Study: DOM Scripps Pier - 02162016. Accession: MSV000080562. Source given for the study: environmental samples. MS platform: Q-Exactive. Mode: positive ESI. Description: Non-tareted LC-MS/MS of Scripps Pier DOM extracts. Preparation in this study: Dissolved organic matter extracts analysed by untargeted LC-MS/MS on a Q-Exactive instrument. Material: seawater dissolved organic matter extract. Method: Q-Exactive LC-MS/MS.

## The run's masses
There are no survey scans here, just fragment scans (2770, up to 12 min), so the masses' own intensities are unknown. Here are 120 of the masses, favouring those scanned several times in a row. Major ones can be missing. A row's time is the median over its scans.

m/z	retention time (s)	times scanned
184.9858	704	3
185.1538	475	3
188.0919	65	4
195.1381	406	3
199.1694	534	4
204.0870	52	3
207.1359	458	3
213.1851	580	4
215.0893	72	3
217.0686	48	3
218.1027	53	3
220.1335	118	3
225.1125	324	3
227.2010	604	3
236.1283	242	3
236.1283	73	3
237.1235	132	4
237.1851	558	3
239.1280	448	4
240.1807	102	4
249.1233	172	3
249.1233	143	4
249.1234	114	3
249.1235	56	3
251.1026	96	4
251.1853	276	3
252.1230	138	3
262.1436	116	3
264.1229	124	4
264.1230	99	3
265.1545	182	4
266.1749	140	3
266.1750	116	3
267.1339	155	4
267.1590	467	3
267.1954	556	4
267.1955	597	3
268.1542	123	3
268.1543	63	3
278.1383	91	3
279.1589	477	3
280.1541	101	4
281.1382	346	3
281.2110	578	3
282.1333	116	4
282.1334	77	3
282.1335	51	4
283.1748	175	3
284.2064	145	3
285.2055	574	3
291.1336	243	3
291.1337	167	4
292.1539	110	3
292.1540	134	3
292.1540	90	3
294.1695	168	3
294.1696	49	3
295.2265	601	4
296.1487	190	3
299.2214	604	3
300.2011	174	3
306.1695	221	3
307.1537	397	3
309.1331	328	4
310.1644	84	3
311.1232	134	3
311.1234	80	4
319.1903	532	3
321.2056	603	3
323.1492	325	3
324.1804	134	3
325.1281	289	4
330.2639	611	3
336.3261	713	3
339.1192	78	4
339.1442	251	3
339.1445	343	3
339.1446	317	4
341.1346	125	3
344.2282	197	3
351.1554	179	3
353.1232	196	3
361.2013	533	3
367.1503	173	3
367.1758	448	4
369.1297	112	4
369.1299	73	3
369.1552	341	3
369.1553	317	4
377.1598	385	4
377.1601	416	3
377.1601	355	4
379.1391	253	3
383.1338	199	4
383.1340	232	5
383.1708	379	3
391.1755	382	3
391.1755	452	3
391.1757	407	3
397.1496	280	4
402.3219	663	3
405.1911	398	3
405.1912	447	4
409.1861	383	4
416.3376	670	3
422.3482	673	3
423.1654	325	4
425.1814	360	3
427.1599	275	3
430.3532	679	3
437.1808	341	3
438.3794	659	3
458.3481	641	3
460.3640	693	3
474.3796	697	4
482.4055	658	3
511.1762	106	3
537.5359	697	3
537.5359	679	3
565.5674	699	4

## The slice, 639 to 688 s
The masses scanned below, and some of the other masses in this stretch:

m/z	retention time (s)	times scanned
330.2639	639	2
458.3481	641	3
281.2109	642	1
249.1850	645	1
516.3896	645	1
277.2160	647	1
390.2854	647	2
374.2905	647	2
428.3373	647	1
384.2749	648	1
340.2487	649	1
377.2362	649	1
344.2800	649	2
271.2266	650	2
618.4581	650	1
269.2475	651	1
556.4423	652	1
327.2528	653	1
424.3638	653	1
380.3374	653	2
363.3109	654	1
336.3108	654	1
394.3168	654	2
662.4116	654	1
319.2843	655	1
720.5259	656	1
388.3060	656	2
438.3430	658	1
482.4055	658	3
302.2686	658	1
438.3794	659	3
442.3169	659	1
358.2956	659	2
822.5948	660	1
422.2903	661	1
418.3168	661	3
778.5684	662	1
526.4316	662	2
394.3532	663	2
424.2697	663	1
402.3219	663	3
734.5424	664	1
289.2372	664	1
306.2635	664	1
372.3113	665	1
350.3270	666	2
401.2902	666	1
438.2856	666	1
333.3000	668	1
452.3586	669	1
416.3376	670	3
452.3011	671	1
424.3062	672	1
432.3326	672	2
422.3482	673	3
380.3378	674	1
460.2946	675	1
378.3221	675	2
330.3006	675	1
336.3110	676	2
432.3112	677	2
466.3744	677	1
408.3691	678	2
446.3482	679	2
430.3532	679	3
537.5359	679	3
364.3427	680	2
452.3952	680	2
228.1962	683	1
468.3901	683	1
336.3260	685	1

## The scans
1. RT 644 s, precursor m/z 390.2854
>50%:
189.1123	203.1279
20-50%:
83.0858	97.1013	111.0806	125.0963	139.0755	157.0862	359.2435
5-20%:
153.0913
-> Assigned ions: 203.1279 C10H19O4+, 189.1123 C9H17O4+, 125.0963 C8H13O+. Composition C20H40NO6+; not identified further.

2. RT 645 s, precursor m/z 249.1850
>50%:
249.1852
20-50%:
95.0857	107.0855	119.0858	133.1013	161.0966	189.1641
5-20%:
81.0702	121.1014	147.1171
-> Fragments: 189.1641 C14H21+, 161.0966 C11H13O+, 133.1013 C10H13+, 119.0858 C9H11+, 107.0855 C8H11+, 95.0857 C7H11+. Composition C16H25O2+; not identified further.

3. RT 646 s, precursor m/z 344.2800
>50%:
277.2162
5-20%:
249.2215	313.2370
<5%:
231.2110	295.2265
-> Peaks explained: 313.2370 C18H33O4+, 277.2162 C18H29O2+, 249.2215 C17H29O+, 231.2110 C17H27+. Composition C19H38NO4+; not identified further.

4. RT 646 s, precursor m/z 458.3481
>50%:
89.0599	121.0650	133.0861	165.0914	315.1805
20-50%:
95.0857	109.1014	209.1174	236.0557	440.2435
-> Assigned product ions: 315.1805 C16H27O6+, 209.1174 C12H17O3+, 165.0914 C10H13O2+, 121.0650 C8H9O+. Composition C25H48NO6+; not identified further. Likely class: Benzene and substituted derivatives.

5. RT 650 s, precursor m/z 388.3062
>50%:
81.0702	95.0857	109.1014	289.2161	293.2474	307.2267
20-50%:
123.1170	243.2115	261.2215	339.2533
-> Assigned product ions: 293.2474 C19H33O2+, 95.0857 C7H11+, 81.0702 C6H9+. C21H42NO5+; most likely C21H38O5 as [M+NH4]+. No structure assigned.

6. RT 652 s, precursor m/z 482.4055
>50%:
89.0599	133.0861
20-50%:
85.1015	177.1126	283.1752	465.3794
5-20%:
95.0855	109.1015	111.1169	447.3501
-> Fragment formulas: 465.3794 C25H53O7+, 283.1752 C12H27O7+. C25H56NO7+; most likely C25H52O7 as [M+NH4]+. No structure assigned. Likely class: Organooxygen compounds.

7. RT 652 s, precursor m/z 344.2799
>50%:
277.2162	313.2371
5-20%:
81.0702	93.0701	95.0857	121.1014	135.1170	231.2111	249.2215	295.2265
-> Peaks explained: 313.2371 C18H33O4+, 295.2265 C18H31O3+, 277.2162 C18H29O2+, 249.2215 C17H29O+, 135.1170 C10H15+, 121.1014 C9H13+. Composition C19H38NO4+; not identified further.

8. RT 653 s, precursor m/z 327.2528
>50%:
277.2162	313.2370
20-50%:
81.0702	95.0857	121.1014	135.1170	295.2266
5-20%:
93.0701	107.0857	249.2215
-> Peaks explained: 313.2370 C18H33O4+, 277.2162 C18H29O2+. Composition C19H35O4+; not identified further. Likely class: Fatty Acyls.

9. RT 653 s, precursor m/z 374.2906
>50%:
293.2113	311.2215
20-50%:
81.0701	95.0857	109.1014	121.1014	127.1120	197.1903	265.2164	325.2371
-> Peaks explained: 311.2215 C18H31O4+, 293.2113 C18H29O3+, 265.2164 C17H29O2+, 95.0857 C7H11+. C20H40NO5+; most likely C20H36O5 as [M+NH4]+. No structure assigned.

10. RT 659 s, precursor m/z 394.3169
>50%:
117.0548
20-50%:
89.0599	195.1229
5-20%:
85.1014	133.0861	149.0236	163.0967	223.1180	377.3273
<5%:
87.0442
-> Fragment formulas: 223.1180 C9H19O6+, 195.1229 C8H19O5+, 117.0548 C5H9O3+, 89.0599 C4H9O2+. C20H44NO6+; most likely C20H40O6 as [M+NH4]+. No structure assigned. Likely class: Carboxylic acids and derivatives.
Ranked candidates for C20H40O6 [M+NH4]+:
  CCCCCCCCCCCOCCOCCOCCOCC(=O)OC (in silico), p=12%
  other, p=88%

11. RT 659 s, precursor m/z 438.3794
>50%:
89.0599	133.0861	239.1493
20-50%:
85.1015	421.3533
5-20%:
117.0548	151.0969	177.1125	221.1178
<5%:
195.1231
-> Assigned product ions: 421.3533 C23H49O6+, 239.1493 C10H23O6+. C23H52NO6+; most likely C23H48O6 as [M+NH4]+. No structure assigned. Likely class: Organooxygen compounds.

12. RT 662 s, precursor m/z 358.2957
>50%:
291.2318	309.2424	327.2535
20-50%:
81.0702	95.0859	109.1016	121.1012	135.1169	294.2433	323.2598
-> Fragment formulas: 327.2535 C19H35O4+, 291.2318 C19H31O2+. Composition C20H40NO4+; not identified further.

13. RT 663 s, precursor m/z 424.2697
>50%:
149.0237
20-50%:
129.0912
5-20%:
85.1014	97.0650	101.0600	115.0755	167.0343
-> Peaks explained: 167.0343 C8H7O4+, 149.0237 C8H5O3+, 129.0912 C7H13O2+. C23H38NO6+; most likely C23H34O6 as [M+NH4]+. No structure assigned.

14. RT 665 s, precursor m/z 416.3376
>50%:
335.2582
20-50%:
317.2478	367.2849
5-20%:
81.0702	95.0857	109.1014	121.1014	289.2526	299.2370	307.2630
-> Assigned ions: 367.2849 C22H39O4+, 335.2582 C21H35O3+, 317.2478 C21H33O2+. C23H46NO5+; most likely C23H42O5 as [M+NH4]+. No structure assigned.

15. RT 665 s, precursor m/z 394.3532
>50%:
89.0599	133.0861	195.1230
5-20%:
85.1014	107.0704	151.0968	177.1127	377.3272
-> Assigned product ions: 377.3272 C21H45O5+, 195.1230 C8H19O5+, 85.1014 C6H13+. C21H48NO5+; most likely C21H44O5 as [M+NH4]+. No structure assigned. Likely class: Organooxygen compounds.
Ranked candidates for C21H44O5 [M+NH4]+:
  2-[2-[2-(2-tridecoxyethoxy)ethoxy]ethoxy]ethanol, CCCCCCCCCCCCCOCCOCCOCCOCCO, p=13%
  2-[2-[2-(2-tridecan-7-yloxyethoxy)ethoxy]ethoxy]ethanol, CCCCCCC(CCCCCC)OCCOCCOCCOCCO, p=6%
  CCCCCCCCCCCC(C)OCCOCCOCCOCCO (in silico), p=4%
  other, p=77%

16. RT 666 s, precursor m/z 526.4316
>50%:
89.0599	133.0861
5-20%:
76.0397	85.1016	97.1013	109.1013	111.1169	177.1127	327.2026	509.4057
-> Peaks explained: 509.4057 C27H57O8+, 327.2026 C14H31O8+, 111.1169 C8H15+, 109.1013 C8H13+, 97.1013 C7H13+, 85.1016 C6H13+. C27H60NO8+; most likely C27H56O8 as [M+NH4]+. No structure assigned. Likely class: Organooxygen compounds.
Ranked candidates for C27H56O8 [M+NH4]+:
  CCCCCCCCCCCCCOCCOCCOCCOCCOCCOCCOCCO, p=19%
  CCCCCCCCCCCC(C)OCCOCCOCCOCCOCCOCCOCCO (in silico), p=10%
  other, p=71%

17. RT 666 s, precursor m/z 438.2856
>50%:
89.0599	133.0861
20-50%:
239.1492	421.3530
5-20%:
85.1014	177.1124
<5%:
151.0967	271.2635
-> Assigned ions: 271.2635 C17H35O2+, 239.1492 C10H23O6+, 151.0967 C6H15O4+, 85.1014 C6H13+. Tentative composition C24H40NO6+.

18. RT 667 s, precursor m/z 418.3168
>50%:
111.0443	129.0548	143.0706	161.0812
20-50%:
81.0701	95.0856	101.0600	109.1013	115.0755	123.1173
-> Assigned ions: 161.0812 C7H13O4+, 143.0706 C7H11O3+, 129.0548 C6H9O3+, 115.0755 C6H11O2+, 111.0443 C6H7O2+, 101.0600 C5H9O2+. C22H44NO6+; most likely C22H40O6 as [M+NH4]+. No structure assigned. Likely class: Fatty Acyls.

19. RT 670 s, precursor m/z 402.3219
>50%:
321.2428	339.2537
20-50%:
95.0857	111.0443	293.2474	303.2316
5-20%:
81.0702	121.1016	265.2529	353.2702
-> Fragment formulas: 339.2537 C20H35O4+, 321.2428 C20H33O3+. C22H44NO5+; most likely C22H40O5 as [M+NH4]+. No structure assigned.

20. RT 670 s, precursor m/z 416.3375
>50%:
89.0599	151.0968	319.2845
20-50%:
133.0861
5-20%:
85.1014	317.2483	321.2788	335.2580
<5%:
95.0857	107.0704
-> Assigned ions: 335.2580 C21H35O3+, 319.2845 C18H39O4+, 151.0968 C6H15O4+, 85.1014 C6H13+. C23H46NO5+; most likely C23H42O5 as [M+NH4]+. No structure assigned.

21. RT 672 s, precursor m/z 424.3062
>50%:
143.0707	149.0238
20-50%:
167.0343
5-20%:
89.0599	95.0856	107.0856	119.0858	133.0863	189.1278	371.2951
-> Tentative composition C24H42NO5+.

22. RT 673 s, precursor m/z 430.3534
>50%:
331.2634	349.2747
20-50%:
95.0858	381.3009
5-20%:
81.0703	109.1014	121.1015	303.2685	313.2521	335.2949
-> Assigned product ions: 349.2747 C22H37O3+, 331.2634 C22H35O2+. Composition C24H48NO5+; not identified further.

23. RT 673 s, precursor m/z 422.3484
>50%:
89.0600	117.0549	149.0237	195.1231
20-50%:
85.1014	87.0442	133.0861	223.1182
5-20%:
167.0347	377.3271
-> Fragments: 377.3271 C21H45O5+, 223.1182 C9H19O6+, 195.1231 C8H19O5+, 117.0549 C5H9O3+, 87.0442 C4H7O2+, 85.1014 C6H13+. C22H48NO6+; most likely C22H44O6 as [M+NH4]+. No structure assigned.

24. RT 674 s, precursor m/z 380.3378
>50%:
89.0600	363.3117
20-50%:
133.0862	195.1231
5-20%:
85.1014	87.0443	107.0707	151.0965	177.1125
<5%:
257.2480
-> Mass differences fit NH3 to 363.3117. Peaks explained: 363.3117 C20H43O5+, 195.1231 C8H19O5+, 151.0965 C6H15O4+, 85.1014 C6H13+. [M+NH4]+ of C20H42O5; probably 3,6,9,12-Tetraoxatetracosan-1-ol, CCCCCCCCCCCCOCCOCCOCCOCCO or a near isomer. Likely class: Organooxygen compounds.

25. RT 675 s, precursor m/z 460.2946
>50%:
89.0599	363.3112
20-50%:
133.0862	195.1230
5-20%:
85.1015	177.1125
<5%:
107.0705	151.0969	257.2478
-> Fragments: 363.3112 C20H43O5+, 195.1230 C8H19O5+, 133.0862 C6H13O3+, 89.0599 C4H9O2+. [M+NH4]+ of C20H42O8S; probably CCCCCCCCCCCCOCCOCCOCCOCCOS(=O)(=O)O or a near isomer. Likely class: Organic sulfuric acids and derivatives.

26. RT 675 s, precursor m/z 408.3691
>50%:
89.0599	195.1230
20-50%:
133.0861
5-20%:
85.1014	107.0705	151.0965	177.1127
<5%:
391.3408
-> [M+NH4]+ of C22H46O5; a weak lead is 2-[2-[2-(2-tetradecoxyethoxy)ethoxy]ethoxy]ethanol, CCCCCCCCCCCCCCOCCOCCOCCOCCO or something close to it. Likely class: Organooxygen compounds.

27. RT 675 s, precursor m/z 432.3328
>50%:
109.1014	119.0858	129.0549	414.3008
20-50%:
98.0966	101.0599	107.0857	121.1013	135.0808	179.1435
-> Tentative composition C23H46NO6+. A better scan would help confirm this.

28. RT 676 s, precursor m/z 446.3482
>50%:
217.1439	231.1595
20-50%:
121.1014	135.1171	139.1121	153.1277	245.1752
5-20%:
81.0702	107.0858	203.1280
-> Fragments: 231.1595 C12H23O4+, 217.1439 C11H21O4+, 153.1277 C10H17O+, 139.1121 C9H15O+, 135.1171 C10H15+, 121.1014 C9H13+. C24H48NO6+; most likely C24H44O6 as [M+NH4]+. No structure assigned. Likely class: Fatty Acyls.

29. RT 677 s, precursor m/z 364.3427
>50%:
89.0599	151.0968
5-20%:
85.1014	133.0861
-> Assigned ions: 151.0968 C6H15O4+, 85.1014 C6H13+. [M+NH4]+ of C20H42O4; a weak lead is 2-[2-(2-tetradecoxyethoxy)ethoxy]ethanol, CCCCCCCCCCCCCCOCCOCCOCCO or something close to it. Likely class: Organooxygen compounds.

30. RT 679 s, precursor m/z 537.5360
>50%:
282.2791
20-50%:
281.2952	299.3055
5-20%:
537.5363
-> Assigned product ions: 299.3055 C18H39N2O+, 282.2791 C18H36NO+, 281.2952 C18H37N2+. [M+H]+ of C34H68N2O2; probably N-[2-(hexadecanoylamino)ethyl]hexadecanamide, CCCCCCCCCCCCCCCC(=O)NCCNC(=O)CCCCCCCCCCCCCCC or a near isomer. Likely class: Fatty Acyls.

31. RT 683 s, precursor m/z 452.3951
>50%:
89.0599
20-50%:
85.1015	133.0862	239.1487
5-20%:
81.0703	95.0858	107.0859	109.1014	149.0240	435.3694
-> Mass differences fit NH3 to 435.3694. Assigned product ions: 239.1487 C10H23O6+, 85.1015 C6H13+, 81.0703 C6H9+. Tentative composition C24H54NO6+.
Ranked candidates for C24H50O6 [M+NH4]+:
  CCCCCCCCCCCCCCOCCOCCOCCOCCOCCO, p=20%
  other, p=80%

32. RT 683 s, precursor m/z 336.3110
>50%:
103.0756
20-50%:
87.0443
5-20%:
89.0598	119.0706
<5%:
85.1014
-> Tentative composition C18H42NO4+.

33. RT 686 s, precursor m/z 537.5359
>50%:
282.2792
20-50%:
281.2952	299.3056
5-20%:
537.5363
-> Fragment formulas: 299.3056 C18H39N2O+, 282.2792 C18H36NO+, 281.2952 C18H37N2+. [M+H]+ of C34H68N2O2; probably N-[2-(hexadecanoylamino)ethyl]hexadecanamide, CCCCCCCCCCCCCCCC(=O)NCCNC(=O)CCCCCCCCCCCCCCC or a near isomer. Likely class: Fatty Acyls.

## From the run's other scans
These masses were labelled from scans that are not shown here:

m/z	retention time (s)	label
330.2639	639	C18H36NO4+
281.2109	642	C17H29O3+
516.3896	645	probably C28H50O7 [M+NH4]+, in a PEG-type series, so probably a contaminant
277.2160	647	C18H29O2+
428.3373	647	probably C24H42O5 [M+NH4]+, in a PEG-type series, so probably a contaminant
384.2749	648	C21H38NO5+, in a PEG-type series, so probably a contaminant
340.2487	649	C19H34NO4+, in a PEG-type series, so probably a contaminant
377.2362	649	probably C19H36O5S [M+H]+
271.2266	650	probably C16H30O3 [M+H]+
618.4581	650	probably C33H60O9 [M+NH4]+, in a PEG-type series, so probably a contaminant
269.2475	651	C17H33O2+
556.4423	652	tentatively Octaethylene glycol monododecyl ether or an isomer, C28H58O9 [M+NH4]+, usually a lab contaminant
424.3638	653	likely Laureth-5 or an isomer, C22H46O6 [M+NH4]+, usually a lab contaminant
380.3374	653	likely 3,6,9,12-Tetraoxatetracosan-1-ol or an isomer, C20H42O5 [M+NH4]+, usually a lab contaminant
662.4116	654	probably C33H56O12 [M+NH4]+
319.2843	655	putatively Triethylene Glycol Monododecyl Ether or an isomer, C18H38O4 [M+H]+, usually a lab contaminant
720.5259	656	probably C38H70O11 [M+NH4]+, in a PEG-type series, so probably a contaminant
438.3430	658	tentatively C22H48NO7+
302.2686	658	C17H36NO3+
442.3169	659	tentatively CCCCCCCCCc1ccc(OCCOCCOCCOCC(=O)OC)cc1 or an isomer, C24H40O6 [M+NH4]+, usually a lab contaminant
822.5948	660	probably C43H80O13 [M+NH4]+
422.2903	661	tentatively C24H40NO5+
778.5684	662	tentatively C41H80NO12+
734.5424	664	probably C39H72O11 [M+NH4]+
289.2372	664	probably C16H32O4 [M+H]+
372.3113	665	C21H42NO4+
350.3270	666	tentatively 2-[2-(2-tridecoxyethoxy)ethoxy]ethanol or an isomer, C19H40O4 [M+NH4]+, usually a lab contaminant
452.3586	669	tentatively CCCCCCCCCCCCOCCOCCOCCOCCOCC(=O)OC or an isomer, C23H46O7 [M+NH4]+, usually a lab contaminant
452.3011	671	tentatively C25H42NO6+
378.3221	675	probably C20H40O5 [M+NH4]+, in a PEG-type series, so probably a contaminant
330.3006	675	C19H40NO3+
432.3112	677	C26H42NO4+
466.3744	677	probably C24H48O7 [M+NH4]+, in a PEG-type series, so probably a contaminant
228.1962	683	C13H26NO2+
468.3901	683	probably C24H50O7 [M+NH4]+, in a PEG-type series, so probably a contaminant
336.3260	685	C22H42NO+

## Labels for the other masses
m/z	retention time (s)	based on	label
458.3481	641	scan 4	C25H48NO6+, in a PEG-type series, so probably a contaminant
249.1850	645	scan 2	C16H25O2+
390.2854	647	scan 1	C20H40NO6+
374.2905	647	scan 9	probably C20H36O5 [M+NH4]+
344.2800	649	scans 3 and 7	C19H38NO4+
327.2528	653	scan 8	C19H35O4+
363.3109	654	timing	probably [M+H]+ of the molecule that gives 380.3374 (likely 3,6,9,12-Tetraoxatetracosan-1-ol or an isomer), usually a lab contaminant
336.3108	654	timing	probably [M+NH4]+ of the molecule that gives 319.2843 (putatively Triethylene Glycol Monododecyl Ether or an isomer), usually a lab contaminant
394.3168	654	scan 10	probably C20H40O6 [M+NH4]+
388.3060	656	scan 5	probably C21H38O5 [M+NH4]+
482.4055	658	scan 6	probably C25H52O7 [M+NH4]+, in a PEG-type series, so probably a contaminant
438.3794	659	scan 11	probably C23H48O6 [M+NH4]+, in a PEG-type series, so probably a contaminant
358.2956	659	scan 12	C20H40NO4+
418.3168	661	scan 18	probably C22H40O6 [M+NH4]+
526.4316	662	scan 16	probably C27H56O8 [M+NH4]+, in a PEG-type series, so probably a contaminant
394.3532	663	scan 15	probably C21H44O5 [M+NH4]+, in a PEG-type series, so probably a contaminant
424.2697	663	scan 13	probably C23H34O6 [M+NH4]+
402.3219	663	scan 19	probably C22H40O5 [M+NH4]+
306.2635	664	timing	probably [M+NH4]+ of the molecule that gives 289.2372 (C16H32O4)
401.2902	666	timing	probably [M+H]+ of the molecule that gives 418.3168 (C22H40O6)
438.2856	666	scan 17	tentatively C24H40NO6+
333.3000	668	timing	probably [M+H]+ of the molecule that gives 350.3270 (tentatively 2-[2-(2-tridecoxyethoxy)ethoxy]ethanol or an isomer), usually a lab contaminant
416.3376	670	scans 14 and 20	probably C23H42O5 [M+NH4]+
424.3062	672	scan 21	tentatively C24H42NO5+
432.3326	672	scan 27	tentatively C23H46NO6+
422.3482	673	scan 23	probably C22H44O6 [M+NH4]+, in a PEG-type series, so probably a contaminant
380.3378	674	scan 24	likely 3,6,9,12-Tetraoxatetracosan-1-ol or an isomer, C20H42O5 [M+NH4]+, usually a lab contaminant
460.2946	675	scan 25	likely CCCCCCCCCCCCOCCOCCOCCOCCOS(=O)(=O)O or an isomer, C20H42O8S [M+NH4]+, usually a lab contaminant
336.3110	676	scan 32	tentatively C18H42NO4+, in a PEG-type series, so probably a contaminant
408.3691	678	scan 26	tentatively 2-[2-[2-(2-tetradecoxyethoxy)ethoxy]ethoxy]ethanol or an isomer, C22H46O5 [M+NH4]+, usually a lab contaminant
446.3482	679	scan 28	probably C24H44O6 [M+NH4]+
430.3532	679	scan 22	C24H48NO5+
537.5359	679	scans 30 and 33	likely N-[2-(hexadecanoylamino)ethyl]hexadecanamide or an isomer, C34H68N2O2 [M+H]+, usually a lab contaminant
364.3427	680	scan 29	tentatively 2-[2-(2-tetradecoxyethoxy)ethoxy]ethanol or an isomer, C20H42O4 [M+NH4]+, usually a lab contaminant
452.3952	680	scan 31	tentatively C24H54NO6+, in a PEG-type series, so probably a contaminant

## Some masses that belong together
- At 653 s, 2 masses probably come from one molecule, likely 3,6,9,12-Tetraoxatetracosan-1-ol or an isomer (C20H42O5), usually a lab contaminant: 380.3374 [M+NH4]+ and 363.3109 [M+H]+.
- At 655 s, 2 masses probably come from one molecule, putatively Triethylene Glycol Monododecyl Ether or an isomer (C18H38O4), usually a lab contaminant: 319.2843 [M+H]+ and 336.3108 [M+NH4]+.
- At 661 s, 2 masses probably come from one molecule, C22H40O6: 418.3168 [M+NH4]+ and 401.2902 [M+H]+.
- At 664 s, 2 masses probably come from one molecule, C16H32O4: 289.2372 [M+H]+ and 306.2635 [M+NH4]+.
- At 666 s, 2 masses probably come from one molecule, tentatively 2-[2-(2-tridecoxyethoxy)ethoxy]ethanol or an isomer (C19H40O4), usually a lab contaminant: 350.3270 [M+NH4]+ and 333.3000 [M+H]+.